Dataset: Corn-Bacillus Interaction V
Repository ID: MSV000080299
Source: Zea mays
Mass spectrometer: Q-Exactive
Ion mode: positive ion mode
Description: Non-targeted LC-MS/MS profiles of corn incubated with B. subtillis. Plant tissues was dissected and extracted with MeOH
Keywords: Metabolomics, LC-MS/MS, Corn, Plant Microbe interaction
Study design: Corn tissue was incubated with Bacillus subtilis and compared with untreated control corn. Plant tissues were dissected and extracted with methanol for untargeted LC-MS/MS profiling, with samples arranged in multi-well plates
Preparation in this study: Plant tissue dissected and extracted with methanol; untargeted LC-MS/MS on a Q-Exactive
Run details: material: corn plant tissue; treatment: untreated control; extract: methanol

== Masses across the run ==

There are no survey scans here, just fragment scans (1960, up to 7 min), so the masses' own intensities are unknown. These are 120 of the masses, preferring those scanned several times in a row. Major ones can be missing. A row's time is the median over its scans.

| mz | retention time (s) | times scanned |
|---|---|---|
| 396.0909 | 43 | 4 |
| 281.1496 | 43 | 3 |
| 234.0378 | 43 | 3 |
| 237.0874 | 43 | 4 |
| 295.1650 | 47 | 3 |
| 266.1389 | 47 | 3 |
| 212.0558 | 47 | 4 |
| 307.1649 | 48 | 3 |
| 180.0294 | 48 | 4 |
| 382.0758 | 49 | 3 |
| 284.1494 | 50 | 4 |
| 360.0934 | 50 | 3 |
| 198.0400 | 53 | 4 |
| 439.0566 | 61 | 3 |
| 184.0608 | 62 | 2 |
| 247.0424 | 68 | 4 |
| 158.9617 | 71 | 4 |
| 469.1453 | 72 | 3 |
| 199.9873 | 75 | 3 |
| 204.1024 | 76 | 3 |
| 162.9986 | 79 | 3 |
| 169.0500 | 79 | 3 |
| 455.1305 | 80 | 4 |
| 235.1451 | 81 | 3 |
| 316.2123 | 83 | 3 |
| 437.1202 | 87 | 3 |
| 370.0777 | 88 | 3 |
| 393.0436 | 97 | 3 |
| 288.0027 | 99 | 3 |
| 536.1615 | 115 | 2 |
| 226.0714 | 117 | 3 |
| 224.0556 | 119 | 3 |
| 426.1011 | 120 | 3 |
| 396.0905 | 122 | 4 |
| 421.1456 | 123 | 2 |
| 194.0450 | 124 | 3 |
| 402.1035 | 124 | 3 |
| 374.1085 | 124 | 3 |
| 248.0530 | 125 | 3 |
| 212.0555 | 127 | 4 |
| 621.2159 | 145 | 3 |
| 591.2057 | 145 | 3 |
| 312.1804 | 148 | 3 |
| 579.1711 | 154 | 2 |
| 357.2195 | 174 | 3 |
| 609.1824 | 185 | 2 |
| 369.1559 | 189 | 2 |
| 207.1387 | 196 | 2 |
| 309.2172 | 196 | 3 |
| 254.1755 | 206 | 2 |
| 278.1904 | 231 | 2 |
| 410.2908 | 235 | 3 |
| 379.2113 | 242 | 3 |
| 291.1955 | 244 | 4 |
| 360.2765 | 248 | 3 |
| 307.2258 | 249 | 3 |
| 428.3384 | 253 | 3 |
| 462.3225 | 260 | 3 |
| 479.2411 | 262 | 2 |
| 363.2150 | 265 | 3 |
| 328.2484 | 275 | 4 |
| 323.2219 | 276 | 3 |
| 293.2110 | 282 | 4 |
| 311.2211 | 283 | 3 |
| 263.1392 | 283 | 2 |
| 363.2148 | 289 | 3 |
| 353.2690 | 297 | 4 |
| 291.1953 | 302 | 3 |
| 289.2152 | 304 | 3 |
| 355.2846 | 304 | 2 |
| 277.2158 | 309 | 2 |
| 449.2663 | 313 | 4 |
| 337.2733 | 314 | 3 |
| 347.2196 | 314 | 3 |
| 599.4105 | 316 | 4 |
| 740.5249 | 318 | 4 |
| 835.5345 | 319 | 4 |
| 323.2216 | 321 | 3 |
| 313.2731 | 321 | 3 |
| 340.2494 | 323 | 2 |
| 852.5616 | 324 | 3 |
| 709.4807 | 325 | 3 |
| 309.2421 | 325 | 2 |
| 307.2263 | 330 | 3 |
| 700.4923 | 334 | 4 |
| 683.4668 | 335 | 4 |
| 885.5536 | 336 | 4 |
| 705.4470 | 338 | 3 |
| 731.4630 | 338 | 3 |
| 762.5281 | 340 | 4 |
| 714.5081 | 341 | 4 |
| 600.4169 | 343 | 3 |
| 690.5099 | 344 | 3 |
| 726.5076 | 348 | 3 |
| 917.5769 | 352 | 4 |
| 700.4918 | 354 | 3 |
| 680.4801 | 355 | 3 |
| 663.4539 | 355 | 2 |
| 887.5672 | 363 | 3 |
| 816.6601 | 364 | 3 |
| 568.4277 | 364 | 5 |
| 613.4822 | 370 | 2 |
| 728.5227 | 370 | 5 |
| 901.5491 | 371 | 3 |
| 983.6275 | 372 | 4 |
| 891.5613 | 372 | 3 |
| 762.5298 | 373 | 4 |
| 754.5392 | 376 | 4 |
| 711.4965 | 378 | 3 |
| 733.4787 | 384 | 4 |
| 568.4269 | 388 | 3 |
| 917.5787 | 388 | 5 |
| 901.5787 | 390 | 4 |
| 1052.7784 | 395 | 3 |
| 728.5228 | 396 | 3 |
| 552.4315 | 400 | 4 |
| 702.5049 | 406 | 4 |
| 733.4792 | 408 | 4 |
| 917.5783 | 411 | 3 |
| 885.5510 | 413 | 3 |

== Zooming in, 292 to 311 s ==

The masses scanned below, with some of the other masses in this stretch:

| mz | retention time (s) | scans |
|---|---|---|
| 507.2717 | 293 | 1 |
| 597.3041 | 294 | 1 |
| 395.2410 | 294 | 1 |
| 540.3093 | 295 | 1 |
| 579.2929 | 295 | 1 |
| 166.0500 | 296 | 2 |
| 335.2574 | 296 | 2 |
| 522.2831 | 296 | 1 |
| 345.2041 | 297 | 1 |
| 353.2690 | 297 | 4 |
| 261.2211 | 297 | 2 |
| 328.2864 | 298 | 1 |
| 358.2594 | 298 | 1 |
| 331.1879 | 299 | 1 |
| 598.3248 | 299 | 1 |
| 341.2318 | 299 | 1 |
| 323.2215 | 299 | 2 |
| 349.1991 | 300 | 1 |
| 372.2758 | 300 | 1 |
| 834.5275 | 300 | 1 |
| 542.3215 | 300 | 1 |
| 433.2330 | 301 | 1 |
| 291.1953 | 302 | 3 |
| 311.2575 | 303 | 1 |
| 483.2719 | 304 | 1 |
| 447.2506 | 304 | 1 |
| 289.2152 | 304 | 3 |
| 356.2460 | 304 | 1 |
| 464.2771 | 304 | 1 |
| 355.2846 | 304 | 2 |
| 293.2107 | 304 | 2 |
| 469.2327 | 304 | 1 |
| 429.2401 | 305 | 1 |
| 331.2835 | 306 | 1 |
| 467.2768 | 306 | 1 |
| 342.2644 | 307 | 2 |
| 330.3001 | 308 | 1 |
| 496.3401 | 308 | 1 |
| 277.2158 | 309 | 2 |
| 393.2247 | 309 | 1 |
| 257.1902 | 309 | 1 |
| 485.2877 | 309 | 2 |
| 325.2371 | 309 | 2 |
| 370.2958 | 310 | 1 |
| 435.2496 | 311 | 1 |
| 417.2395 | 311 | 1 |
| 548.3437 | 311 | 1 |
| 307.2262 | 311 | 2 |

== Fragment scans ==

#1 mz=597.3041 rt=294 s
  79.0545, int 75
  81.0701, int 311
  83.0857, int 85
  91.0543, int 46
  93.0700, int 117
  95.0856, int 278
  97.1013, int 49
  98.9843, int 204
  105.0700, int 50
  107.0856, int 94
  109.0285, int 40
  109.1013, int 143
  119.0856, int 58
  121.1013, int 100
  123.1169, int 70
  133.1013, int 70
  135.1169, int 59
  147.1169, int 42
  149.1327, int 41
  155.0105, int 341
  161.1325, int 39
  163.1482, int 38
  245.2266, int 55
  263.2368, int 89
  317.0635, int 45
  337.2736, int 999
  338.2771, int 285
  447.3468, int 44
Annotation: Tentatively the lipid LPI 18:2 (C27H49O12P, [M+H]+). (p = 0.64).
Peak formulas, by exact mass: 79.0545: C6H7+ | 81.0701: C6H9+ | 83.0857: C6H11+ | 91.0543: C7H7+ | 93.0700: C7H9+ | 95.0856: C7H11+ | 97.1013: C7H13+ | 98.9843: H4O4P+ | 105.0700: C8H9+ | 107.0856: C8H11+ | 109.0285: C6H5O2+ | 109.1013: C8H13+ | 119.0856: C9H11+ | 123.1169: C9H15+ | 133.1013: C10H13+ | 135.1169: C10H15+ | 147.1169: C11H15+ | 149.1327: C11H17+ | 155.0105: C3H8O5P+ | 245.2266: C18H29+ | 263.2368: C18H31O+ | 317.0635: C9H18O10P+ | 337.2736: C21H37O3+

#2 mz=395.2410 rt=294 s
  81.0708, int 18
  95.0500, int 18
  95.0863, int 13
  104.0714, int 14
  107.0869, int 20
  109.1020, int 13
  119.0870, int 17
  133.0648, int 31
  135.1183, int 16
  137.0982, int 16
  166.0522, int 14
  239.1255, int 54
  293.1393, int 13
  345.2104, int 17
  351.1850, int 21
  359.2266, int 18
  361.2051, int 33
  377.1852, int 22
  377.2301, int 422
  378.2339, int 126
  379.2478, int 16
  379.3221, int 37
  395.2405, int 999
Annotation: C20H36NaO6+; most likely C20H36O6 as [M+Na]+. No structure assigned. This scan alone may not settle the call. (p = 0.72).
Peak formulas, by exact mass: 81.0708: C6H9+ | 95.0500: C6H7O+ | 133.0648: C9H9O+ | 239.1255: C11H20NaO4+ loss of C9H16O2 | 377.2301: C20H34NaO5+ loss of H2O | 395.2405: C20H36NaO6+ (precursor)

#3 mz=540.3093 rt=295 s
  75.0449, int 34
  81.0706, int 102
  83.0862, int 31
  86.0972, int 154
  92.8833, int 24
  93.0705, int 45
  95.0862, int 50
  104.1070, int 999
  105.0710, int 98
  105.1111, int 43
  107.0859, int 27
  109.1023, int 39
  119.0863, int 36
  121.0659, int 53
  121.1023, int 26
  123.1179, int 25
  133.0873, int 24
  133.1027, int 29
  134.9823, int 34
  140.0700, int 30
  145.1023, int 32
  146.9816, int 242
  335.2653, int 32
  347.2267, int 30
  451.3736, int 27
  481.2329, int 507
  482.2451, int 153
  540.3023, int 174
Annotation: Tentatively the lipid LPC 18:3 (C26H48NO7P, [M+Na]+). (p = 0.55).
Peak formulas, by exact mass: 81.0706: C6H9+ | 86.0972: C5H12N+ | 93.0705: C7H9+ | 95.0862: C7H11+ | 104.1070: C5H14NO+ | 146.9816: C2H5NaO4P+ | 481.2329: C23H39NaO7P+ loss of C3H9N | 540.3023: C26H48NNaO7P+ (precursor)

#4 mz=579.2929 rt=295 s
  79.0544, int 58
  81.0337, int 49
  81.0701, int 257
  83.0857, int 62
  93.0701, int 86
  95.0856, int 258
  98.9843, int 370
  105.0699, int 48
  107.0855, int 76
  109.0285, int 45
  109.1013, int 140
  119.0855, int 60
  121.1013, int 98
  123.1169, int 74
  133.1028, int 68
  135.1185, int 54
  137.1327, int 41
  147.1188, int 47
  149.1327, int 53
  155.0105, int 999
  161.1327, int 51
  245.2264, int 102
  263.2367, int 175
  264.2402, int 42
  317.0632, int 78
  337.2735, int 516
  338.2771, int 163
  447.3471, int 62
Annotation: Comes out with scan 1, and together they fit one molecule, C27H49O12P, as [M+H]+ there and [M+H-H2O]+ here. That would make the ion C27H48O11P+.
Peak formulas, by exact mass: 79.0544: C6H7+ | 81.0337: C5H5O+ | 81.0701: C6H9+ | 83.0857: C6H11+ | 93.0701: C7H9+ | 95.0856: C7H11+ | 98.9843: H4O4P+ | 105.0699: C8H9+ | 107.0855: C8H11+ | 109.0285: C6H5O2+ | 109.1013: C8H13+ | 119.0855: C9H11+ | 123.1169: C9H15+ | 137.1327: C10H17+ | 149.1327: C11H17+ | 155.0105: C3H8O5P+ | 161.1327: C12H17+ | 245.2264: C18H29+ | 263.2367: C18H31O+ | 317.0632: C9H18O10P+ | 337.2735: C21H37O3+

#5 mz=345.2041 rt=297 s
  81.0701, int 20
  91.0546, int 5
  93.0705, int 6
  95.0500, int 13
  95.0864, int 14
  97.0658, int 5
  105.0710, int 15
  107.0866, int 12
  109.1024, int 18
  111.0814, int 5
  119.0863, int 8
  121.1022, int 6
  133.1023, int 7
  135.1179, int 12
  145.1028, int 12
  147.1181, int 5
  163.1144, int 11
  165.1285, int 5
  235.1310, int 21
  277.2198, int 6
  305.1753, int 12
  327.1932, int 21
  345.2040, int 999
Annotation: C19H30NaO4+; most likely C19H30O4 as [M+Na]+. No structure assigned. (p = 0.79).
Peak formulas, by exact mass: 81.0701: C6H9+ | 91.0546: C7H7+ | 93.0705: C7H9+ | 95.0500: C6H7O+ | 95.0864: C7H11+ | 97.0658: C6H9O+ | 111.0814: C7H11O+ | 119.0863: C9H11+ | 133.1023: C10H13+ | 135.1179: C10H15+ | 165.1285: C11H17O+ loss of C8H13NaO3 | 235.1310: C12H20NaO3+ loss of C7H10O | 327.1932: C19H28NaO3+ loss of H2O | 345.2040: C19H30NaO4+ (precursor)

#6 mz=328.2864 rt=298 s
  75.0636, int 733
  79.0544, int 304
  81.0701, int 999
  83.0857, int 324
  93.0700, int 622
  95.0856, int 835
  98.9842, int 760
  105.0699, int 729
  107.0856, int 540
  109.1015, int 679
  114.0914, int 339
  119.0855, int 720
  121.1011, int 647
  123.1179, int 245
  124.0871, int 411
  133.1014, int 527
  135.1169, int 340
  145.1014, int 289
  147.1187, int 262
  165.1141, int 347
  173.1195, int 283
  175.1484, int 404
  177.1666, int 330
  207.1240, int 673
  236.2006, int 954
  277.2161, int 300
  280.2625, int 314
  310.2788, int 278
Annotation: Candidate ion formulas, none certain: C19H38NO3+ 0.57. The first would be C19H37NO3 as [M+H]+. If C19H38NO3+: assigned ions: 280.2625 C18H34NO+, 175.1484 C13H19+, 145.1014 C11H13+, 135.1169 C10H15+, 133.1014 C10H13+, 119.0855 C9H11+, 114.0914 C6H12NO+, 109.1015 C8H13+, 107.0856 C8H11+, 105.0699 C8H9+, 95.0856 C7H11+, 93.0700 C7H9+, 83.0857 C6H11+, 81.0701 C6H9+, 79.0544 C6H7+. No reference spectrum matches.

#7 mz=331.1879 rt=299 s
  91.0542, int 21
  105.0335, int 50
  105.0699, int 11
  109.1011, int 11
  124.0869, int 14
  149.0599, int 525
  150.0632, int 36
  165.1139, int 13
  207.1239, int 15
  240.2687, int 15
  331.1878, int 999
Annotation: Tentatively 2-(2-heptoxyethoxy)ethyl benzoate, CCCCCCCOCCOCCOC(=O)c1ccccc1 (C18H28O4, [M+Na]+). (p = 0.56).
Peak formulas, by exact mass: 105.0335: C7H5O+ | 149.0599: C9H9O2+ loss of C9H19NaO2 | 331.1878: C18H28NaO4+ (precursor)
Candidates for C18H28O4 [M+Na]+, with the chance of each: 2-(2-heptoxyethoxy)ethyl benzoate, CCCCCCCOCCOCCOC(=O)c1ccccc1 (56%) | none of these (44%)

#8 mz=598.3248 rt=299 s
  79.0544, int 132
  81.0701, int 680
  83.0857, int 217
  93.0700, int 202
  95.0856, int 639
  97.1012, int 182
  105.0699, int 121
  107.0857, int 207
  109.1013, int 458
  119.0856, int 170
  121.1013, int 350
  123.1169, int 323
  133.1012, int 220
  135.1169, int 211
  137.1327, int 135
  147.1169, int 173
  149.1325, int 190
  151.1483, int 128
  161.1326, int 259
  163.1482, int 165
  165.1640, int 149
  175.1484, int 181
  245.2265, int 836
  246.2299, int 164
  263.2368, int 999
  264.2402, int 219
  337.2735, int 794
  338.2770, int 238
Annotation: Tentatively the lipid SQMG 18:2 (C27H48O11S, [M+NH4]+). (p = 0.57).
Peak formulas, by exact mass: 79.0544: C6H7+ | 81.0701: C6H9+ | 83.0857: C6H11+ | 93.0700: C7H9+ | 95.0856: C7H11+ | 97.1012: C7H13+ | 105.0699: C8H9+ | 107.0857: C8H11+ | 109.1013: C8H13+ | 119.0856: C9H11+ | 123.1169: C9H15+ | 133.1012: C10H13+ | 135.1169: C10H15+ | 137.1327: C10H17+ | 147.1169: C11H15+ | 149.1325: C11H17+ | 151.1483: C11H19+ | 161.1326: C12H17+ | 163.1482: C12H19+ | 165.1640: C12H21+ | 175.1484: C13H19+ | 245.2265: C18H29+ | 263.2368: C18H31O+ | 337.2735: C21H37O3+

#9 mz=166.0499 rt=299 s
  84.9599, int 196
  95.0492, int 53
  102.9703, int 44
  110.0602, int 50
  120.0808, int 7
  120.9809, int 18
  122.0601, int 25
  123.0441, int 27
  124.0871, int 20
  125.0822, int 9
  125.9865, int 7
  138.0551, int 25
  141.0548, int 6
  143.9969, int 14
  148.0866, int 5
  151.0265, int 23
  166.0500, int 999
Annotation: Likely calcium adduct ion: CaC2H12N3O3+. (p = 0.59)

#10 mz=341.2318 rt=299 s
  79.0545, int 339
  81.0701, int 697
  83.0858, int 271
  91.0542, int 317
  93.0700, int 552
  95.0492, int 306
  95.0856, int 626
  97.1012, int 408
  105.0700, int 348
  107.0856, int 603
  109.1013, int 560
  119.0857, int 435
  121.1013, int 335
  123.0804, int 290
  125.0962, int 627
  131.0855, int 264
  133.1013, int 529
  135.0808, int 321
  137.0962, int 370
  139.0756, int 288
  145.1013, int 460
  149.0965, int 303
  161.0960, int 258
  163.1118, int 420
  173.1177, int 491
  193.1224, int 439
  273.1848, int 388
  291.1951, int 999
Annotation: Tentatively the lipid FA 18:3;O3 methyl ester (C19H32O5, [M+H]+). (p = 0.53).
Peak formulas, by exact mass: 79.0545: C6H7+ | 81.0701: C6H9+ | 83.0858: C6H11+ | 91.0542: C7H7+ | 93.0700: C7H9+ | 95.0492: C6H7O+ | 95.0856: C7H11+ | 97.1012: C7H13+ | 105.0700: C8H9+ | 107.0856: C8H11+ | 109.1013: C8H13+ | 119.0857: C9H11+ | 123.0804: C8H11O+ | 125.0962: C8H13O+ | 131.0855: C10H11+ | 133.1013: C10H13+ | 135.0808: C9H11O+ | 137.0962: C9H13O+ | 139.0756: C8H11O2+ | 145.1013: C11H13+ | 149.0965: C10H13O+ loss of C9H20O4 | 161.0960: C11H13O+ | 163.1118: C11H15O+ loss of C8H18O4 | 173.1177: C9H17O3+ loss of C10H16O2 | 193.1224: C12H17O2+ loss of C7H16O3 | 273.1848: C18H25O2+ | 291.1951: C18H27O3+

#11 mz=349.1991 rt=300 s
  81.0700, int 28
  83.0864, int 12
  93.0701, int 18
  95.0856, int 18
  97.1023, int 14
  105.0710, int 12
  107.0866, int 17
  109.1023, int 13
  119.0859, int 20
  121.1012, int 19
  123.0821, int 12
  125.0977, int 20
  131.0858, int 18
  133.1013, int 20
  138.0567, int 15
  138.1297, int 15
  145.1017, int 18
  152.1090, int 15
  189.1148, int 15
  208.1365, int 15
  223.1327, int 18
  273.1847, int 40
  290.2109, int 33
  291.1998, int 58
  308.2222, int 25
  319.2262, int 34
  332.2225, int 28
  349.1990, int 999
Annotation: C18H30NaO5+; most likely C18H30O5 as [M+Na]+. No structure assigned.

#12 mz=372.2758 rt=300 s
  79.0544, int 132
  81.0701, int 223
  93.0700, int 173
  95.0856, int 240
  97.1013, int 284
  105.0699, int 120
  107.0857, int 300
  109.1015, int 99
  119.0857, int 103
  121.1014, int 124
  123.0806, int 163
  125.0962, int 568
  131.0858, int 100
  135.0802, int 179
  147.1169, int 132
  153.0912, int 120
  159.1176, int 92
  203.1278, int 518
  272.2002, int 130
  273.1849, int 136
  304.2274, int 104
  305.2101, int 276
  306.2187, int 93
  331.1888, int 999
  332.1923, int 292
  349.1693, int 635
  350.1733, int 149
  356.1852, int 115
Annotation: Ion formula probably C20H38NO5+. (p = 0.71).
Peak formulas, by exact mass: 79.0544: C6H7+ | 81.0701: C6H9+ | 93.0700: C7H9+ | 95.0856: C7H11+ | 97.1013: C7H13+ | 105.0699: C8H9+ | 107.0857: C8H11+ | 109.1015: C8H13+ | 119.0857: C9H11+ | 123.0806: C8H11O+ | 125.0962: C8H13O+ | 131.0858: C10H11+ | 135.0802: C9H11O+ | 147.1169: C11H15+ | 153.0912: C9H13O2+ | 159.1176: C12H15+ | 203.1278: C10H19O4+ loss of C10H19NO | 272.2002: C18H26NO+ | 273.1849: C18H25O2+ | 304.2274: C19H30NO2+ | 305.2101: C19H29O3+

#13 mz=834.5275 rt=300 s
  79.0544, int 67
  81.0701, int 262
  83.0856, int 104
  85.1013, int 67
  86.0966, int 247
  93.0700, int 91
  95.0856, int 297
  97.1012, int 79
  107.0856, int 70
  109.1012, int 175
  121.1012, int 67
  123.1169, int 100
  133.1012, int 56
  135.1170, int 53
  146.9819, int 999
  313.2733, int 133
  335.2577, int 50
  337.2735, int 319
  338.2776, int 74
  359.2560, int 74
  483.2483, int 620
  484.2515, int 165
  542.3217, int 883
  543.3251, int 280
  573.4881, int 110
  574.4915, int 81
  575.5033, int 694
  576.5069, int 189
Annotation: Ion formula probably C44H78NNaO10P+. This ion alone may not settle the call. (p = 0.75).
Peak formulas, by exact mass: 79.0544: C6H7+ | 81.0701: C6H9+ | 83.0856: C6H11+ | 85.1013: C6H13+ | 86.0966: C5H12N+ | 93.0700: C7H9+ | 95.0856: C7H11+ | 97.1012: C7H13+ | 107.0856: C8H11+ | 109.1012: C8H13+ | 123.1169: C9H15+ | 133.1012: C10H13+ | 135.1170: C10H15+ | 146.9819: C2H5NaO4P+ | 313.2733: C19H37O3+ | 337.2735: C21H37O3+ | 359.2560: C21H36NaO3+ | 483.2483: C23H41NaO7P+

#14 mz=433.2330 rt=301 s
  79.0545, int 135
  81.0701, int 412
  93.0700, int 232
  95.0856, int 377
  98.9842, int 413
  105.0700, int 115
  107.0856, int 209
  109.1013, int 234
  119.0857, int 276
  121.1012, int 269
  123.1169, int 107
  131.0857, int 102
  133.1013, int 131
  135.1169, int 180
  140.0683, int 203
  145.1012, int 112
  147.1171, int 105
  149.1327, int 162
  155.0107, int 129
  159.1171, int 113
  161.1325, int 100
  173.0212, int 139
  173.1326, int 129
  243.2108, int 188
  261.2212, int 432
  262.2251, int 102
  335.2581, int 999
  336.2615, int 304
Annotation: C21H38O7P+; most likely C21H37O7P as [M+H]+. No structure assigned. (p = 0.89). Likely class: Glycerophospholipids.
Peak formulas, by exact mass: 79.0545: C6H7+ | 81.0701: C6H9+ | 93.0700: C7H9+ | 95.0856: C7H11+ | 98.9842: H4O4P+ | 105.0700: C8H9+ | 107.0856: C8H11+ | 109.1013: C8H13+ | 119.0857: C9H11+ | 123.1169: C9H15+ | 131.0857: C10H11+ | 133.1013: C10H13+ | 135.1169: C10H15+ | 145.1012: C11H13+ | 147.1171: C11H15+ | 149.1327: C11H17+ | 155.0107: C3H8O5P+ | 159.1171: C12H15+ | 161.1325: C12H17+ | 173.0212: C3H10O6P+ | 173.1326: C13H17+ | 243.2108: C18H27+ | 261.2212: C18H29O+ loss of C3H9O6P | 335.2581: C21H35O3+ loss of H3PO4

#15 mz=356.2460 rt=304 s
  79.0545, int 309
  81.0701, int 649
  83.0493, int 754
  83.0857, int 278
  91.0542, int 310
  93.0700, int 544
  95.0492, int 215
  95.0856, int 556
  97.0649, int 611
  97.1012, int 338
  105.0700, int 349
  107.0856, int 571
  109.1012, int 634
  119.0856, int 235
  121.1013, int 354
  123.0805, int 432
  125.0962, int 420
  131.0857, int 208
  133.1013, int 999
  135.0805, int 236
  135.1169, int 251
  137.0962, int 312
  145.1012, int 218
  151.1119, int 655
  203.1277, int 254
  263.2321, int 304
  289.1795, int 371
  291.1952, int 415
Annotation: By mass alone: 151.1119 C10H15O+, 145.1012 C11H13+, 137.0962 C9H13O+, 135.1169 C10H15+, 135.0805 C9H11O+, 133.1013 C10H13+, 131.0857 C10H11+, 125.0962 C8H13O+, 119.0856 C9H11+, 109.1012 C8H13+, 107.0856 C8H11+, 105.0700 C8H9+, 97.1012 C7H13+, 97.0649 C6H9O+, 95.0856 C7H11+, 95.0492 C6H7O+, 93.0700 C7H9+, 91.0542 C7H7+, 83.0857 C6H11+, 83.0493 C5H7O+, 81.0701 C6H9+, 79.0545 C6H7+. Often a marker: 91.0542 (benzyl or tropylium); isomers are possible. No confident formula. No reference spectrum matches.

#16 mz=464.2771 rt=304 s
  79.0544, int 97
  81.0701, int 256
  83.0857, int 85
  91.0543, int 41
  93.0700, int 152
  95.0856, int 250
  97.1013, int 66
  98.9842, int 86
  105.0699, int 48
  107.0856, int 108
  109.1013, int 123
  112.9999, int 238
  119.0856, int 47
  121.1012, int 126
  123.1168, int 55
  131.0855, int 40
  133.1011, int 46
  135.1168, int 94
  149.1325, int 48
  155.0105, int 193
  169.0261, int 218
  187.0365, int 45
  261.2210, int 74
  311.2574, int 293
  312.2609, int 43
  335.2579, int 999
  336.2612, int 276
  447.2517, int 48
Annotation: C22H43NO7P+; most likely C22H39O7P as [M+NH4]+. No structure assigned. This ion alone may not settle the call. (p = 0.73).
Peak formulas, by exact mass: 79.0544: C6H7+ | 81.0701: C6H9+ | 83.0857: C6H11+ | 91.0543: C7H7+ | 93.0700: C7H9+ | 95.0856: C7H11+ | 97.1013: C7H13+ | 98.9842: H4O4P+ | 105.0699: C8H9+ | 107.0856: C8H11+ | 109.1013: C8H13+ | 112.9999: CH6O4P+ | 119.0856: C9H11+ | 123.1168: C9H15+ | 133.1011: C10H13+ | 135.1168: C10H15+ | 149.1325: C11H17+ | 155.0105: C3H8O5P+ | 169.0261: C4H10O5P+ | 187.0365: C4H12O6P+ | 261.2210: C18H29O+ | 311.2574: C19H35O3+ loss of C3H8NO4P | 335.2579: C21H35O3+ | 447.2517: C22H40O7P+ loss of NH3

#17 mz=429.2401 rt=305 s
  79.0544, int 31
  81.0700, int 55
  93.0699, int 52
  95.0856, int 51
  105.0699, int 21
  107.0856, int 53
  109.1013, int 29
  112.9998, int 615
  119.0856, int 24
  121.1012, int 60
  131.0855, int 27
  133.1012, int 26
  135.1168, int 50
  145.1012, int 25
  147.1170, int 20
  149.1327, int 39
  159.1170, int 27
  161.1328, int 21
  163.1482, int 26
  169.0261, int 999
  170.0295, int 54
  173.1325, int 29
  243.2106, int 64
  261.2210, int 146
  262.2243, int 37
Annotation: Candidate ion formulas, none certain: C22H38O6P+ 0.71; C27H34NaO3+ 0.09. The first would be C22H37O6P as [M+H]+. If C22H38O6P+: fragment formulas: 261.2210 C18H29O+, 243.2106 C18H27+, 169.0261 C4H10O5P+, 135.1168 C10H15+, 112.9998 CH6O4P+, 107.0856 C8H11+, 95.0856 C7H11+, 93.0699 C7H9+, 81.0700 C6H9+. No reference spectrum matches.

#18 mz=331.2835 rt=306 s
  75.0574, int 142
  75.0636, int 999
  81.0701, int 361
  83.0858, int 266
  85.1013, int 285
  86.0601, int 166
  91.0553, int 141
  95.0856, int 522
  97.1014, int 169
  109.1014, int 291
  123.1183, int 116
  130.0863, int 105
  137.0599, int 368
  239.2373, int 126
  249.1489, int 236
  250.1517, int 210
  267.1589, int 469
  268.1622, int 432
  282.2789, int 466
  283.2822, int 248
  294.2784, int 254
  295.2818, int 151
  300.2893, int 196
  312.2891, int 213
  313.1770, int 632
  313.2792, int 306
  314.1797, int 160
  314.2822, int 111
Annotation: Ion formula probably C19H39O4+. This ion alone may not settle the call.

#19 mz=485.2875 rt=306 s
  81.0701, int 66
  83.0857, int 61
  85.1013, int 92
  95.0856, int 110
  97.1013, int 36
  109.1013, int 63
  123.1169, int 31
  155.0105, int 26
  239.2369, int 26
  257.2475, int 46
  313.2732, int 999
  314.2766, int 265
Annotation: C22H45O9P, [M+H]+: LPG 16:0 or an isomer (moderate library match). Class: lysophosphatidylglycerol.
Peak formulas, by exact mass: 109.1013: C8H13+ | 155.0105: C3H8O5P+ | 239.2369: C16H31O+ | 257.2475: C16H33O2+ | 313.2732: C19H37O3+ loss of C3H9O6P

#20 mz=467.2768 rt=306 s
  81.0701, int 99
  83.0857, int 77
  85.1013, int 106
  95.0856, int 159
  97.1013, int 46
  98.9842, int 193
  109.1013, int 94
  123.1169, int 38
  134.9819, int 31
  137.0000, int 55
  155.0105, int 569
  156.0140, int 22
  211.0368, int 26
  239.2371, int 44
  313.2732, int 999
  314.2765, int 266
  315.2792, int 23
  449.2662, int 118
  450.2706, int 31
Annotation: Appears at about the same time as scan 19, and the two masses fit one molecule, C22H45O9P, as [M+H]+ there and [M+H-H2O]+ here. The ion is then C22H44O8P+.
Peak formulas, by exact mass: 81.0701: C6H9+ | 83.0857: C6H11+ | 85.1013: C6H13+ | 95.0856: C7H11+ | 97.1013: C7H13+ | 98.9842: H4O4P+ | 109.1013: C8H13+ | 137.0000: C3H6O4P+ | 155.0105: C3H8O5P+ | 239.2371: C16H31O+ | 313.2732: C19H37O3+ loss of C3H7O5P | 449.2662: C22H42O7P+ loss of H2O

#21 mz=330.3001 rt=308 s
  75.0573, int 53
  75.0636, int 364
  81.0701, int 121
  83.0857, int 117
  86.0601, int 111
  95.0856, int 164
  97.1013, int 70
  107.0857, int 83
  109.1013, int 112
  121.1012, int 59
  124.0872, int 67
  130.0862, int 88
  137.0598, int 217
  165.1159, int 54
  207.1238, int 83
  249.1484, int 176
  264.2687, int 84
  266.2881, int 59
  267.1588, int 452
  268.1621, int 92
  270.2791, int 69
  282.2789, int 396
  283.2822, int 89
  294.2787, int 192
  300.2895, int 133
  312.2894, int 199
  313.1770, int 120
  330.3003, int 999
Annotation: Ion formula probably C19H40NO3+. (p = 0.56).
Peak formulas, by exact mass: 81.0701: C6H9+ | 83.0857: C6H11+ | 86.0601: C4H8NO+ | 95.0856: C7H11+ | 97.1013: C7H13+ | 107.0857: C8H11+ | 109.1013: C8H13+ | 130.0862: C6H12NO2+ | 264.2687: C18H34N+ | 270.2791: C17H36NO+ loss of C2H4O2 | 282.2789: C18H36NO+ loss of CH4O2 | 294.2787: C19H36NO+ loss of 2 H2O | 300.2895: C18H38NO2+ loss of CH2O | 312.2894: C19H38NO2+ loss of H2O | 330.3003: C19H40NO3+ (precursor)

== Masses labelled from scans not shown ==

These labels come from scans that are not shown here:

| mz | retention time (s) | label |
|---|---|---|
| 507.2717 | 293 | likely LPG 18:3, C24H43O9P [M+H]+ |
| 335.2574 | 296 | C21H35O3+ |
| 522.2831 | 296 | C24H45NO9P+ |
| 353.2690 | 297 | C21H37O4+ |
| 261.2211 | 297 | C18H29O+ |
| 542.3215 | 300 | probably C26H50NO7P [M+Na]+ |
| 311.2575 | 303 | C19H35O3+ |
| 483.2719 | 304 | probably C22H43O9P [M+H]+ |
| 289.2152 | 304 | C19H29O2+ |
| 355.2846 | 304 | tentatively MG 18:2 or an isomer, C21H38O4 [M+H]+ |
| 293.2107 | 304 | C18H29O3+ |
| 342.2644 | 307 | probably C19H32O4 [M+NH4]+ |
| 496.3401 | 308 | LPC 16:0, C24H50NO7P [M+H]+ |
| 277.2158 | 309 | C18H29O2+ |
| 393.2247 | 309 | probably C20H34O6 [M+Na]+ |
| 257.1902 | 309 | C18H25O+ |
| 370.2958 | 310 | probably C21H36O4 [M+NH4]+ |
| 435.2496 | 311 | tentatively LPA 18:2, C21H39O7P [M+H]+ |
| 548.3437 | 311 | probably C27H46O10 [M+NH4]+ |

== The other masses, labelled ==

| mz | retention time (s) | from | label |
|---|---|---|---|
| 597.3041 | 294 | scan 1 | tentatively LPI 18:2, C27H49O12P [M+H]+ |
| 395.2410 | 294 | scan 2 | probably C20H36O6 [M+Na]+ |
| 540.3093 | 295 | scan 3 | tentatively LPC 18:3, C26H48NO7P [M+Na]+ |
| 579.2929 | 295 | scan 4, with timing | probably [M+H-H2O]+ of the molecule that gives 597.3041 (tentatively LPI 18:2) |
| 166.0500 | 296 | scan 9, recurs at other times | probably a calcium adduct ion (perhaps background, or a peak's tail) |
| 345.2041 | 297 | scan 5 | probably C19H30O4 [M+Na]+ |
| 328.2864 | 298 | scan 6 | unknown |
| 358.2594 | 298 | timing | probably [M+NH4]+ of the molecule that gives 341.2318 (tentatively FA 18:3;O3 methyl ester) |
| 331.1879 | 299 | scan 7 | tentatively 2-(2-heptoxyethoxy)ethyl benzoate, C18H28O4 [M+Na]+, usually a lab contaminant |
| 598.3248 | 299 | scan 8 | tentatively SQMG 18:2, C27H48O11S [M+NH4]+ |
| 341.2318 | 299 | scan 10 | tentatively FA 18:3;O3 methyl ester, C19H32O5 [M+H]+ |
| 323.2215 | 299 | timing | probably [M+H-H2O]+ of the molecule that gives 341.2318 (tentatively FA 18:3;O3 methyl ester) |
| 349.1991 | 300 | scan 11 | probably C18H30O5 [M+Na]+ |
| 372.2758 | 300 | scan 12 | tentatively C20H38NO5+ |
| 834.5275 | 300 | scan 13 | tentatively C44H78NNaO10P+ |
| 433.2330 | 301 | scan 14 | probably C21H37O7P [M+H]+ |
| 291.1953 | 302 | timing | probably [M+H-2H2O]+ of the molecule that gives 349.1991 (C18H30O5) |
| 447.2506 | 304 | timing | probably [M+H]+ of the molecule that gives 464.2771 (C22H39O7P) |
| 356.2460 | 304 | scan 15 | unknown |
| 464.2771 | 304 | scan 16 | probably C22H39O7P [M+NH4]+ |
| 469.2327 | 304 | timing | probably [M+Na]+ of the molecule that gives 464.2771 (C22H39O7P) |
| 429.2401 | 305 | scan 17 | unknown |
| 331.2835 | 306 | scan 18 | tentatively C19H39O4+ |
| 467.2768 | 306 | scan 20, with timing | probably [M+H-H2O]+ of the molecule that gives 485.2877 (tentatively LPG 16:0 or an isomer) |
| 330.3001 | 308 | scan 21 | tentatively C19H40NO3+ |
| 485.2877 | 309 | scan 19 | tentatively LPG 16:0 or an isomer, C22H45O9P [M+H]+ |
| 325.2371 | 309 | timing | probably [M+H]+ of the molecule that gives 342.2644 (C19H32O4) |
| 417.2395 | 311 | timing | probably [M+H-H2O]+ of the molecule that gives 435.2496 (tentatively LPA 18:2) |
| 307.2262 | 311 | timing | probably [M+H-H2O]+ of the molecule that gives 342.2644 (C19H32O4) |

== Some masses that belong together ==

- At 294 s, 2 masses probably come from one molecule, tentatively LPI 18:2 (C27H49O12P): 597.3041 [M+H]+ and 579.2929 [M+H-H2O]+.
- At 299 s, 3 masses probably come from one molecule, tentatively FA 18:3;O3 methyl ester (C19H32O5): 341.2318 [M+H]+, 358.2594 [M+NH4]+ and 323.2215 [M+H-H2O]+.
- At 300 s, 2 masses probably come from one molecule, C18H30O5: 349.1991 [M+Na]+ and 291.1953 [M+H-2H2O]+.
- At 304 s, 3 masses probably come from one molecule, C22H39O7P: 464.2771 [M+NH4]+, 447.2506 [M+H]+ and 469.2327 [M+Na]+.
- At 307 s, 3 masses probably come from one molecule, C19H32O4: 342.2644 [M+NH4]+, 325.2371 [M+H]+ and 307.2262 [M+H-H2O]+.
- At 309 s, 2 masses probably come from one molecule, tentatively LPG 16:0 or an isomer (C22H45O9P): 485.2877 [M+H]+ and 467.2768 [M+H-H2O]+.
- At 311 s, 2 masses probably come from one molecule, tentatively LPA 18:2 (C21H39O7P): 435.2496 [M+H]+ and 417.2395 [M+H-H2O]+.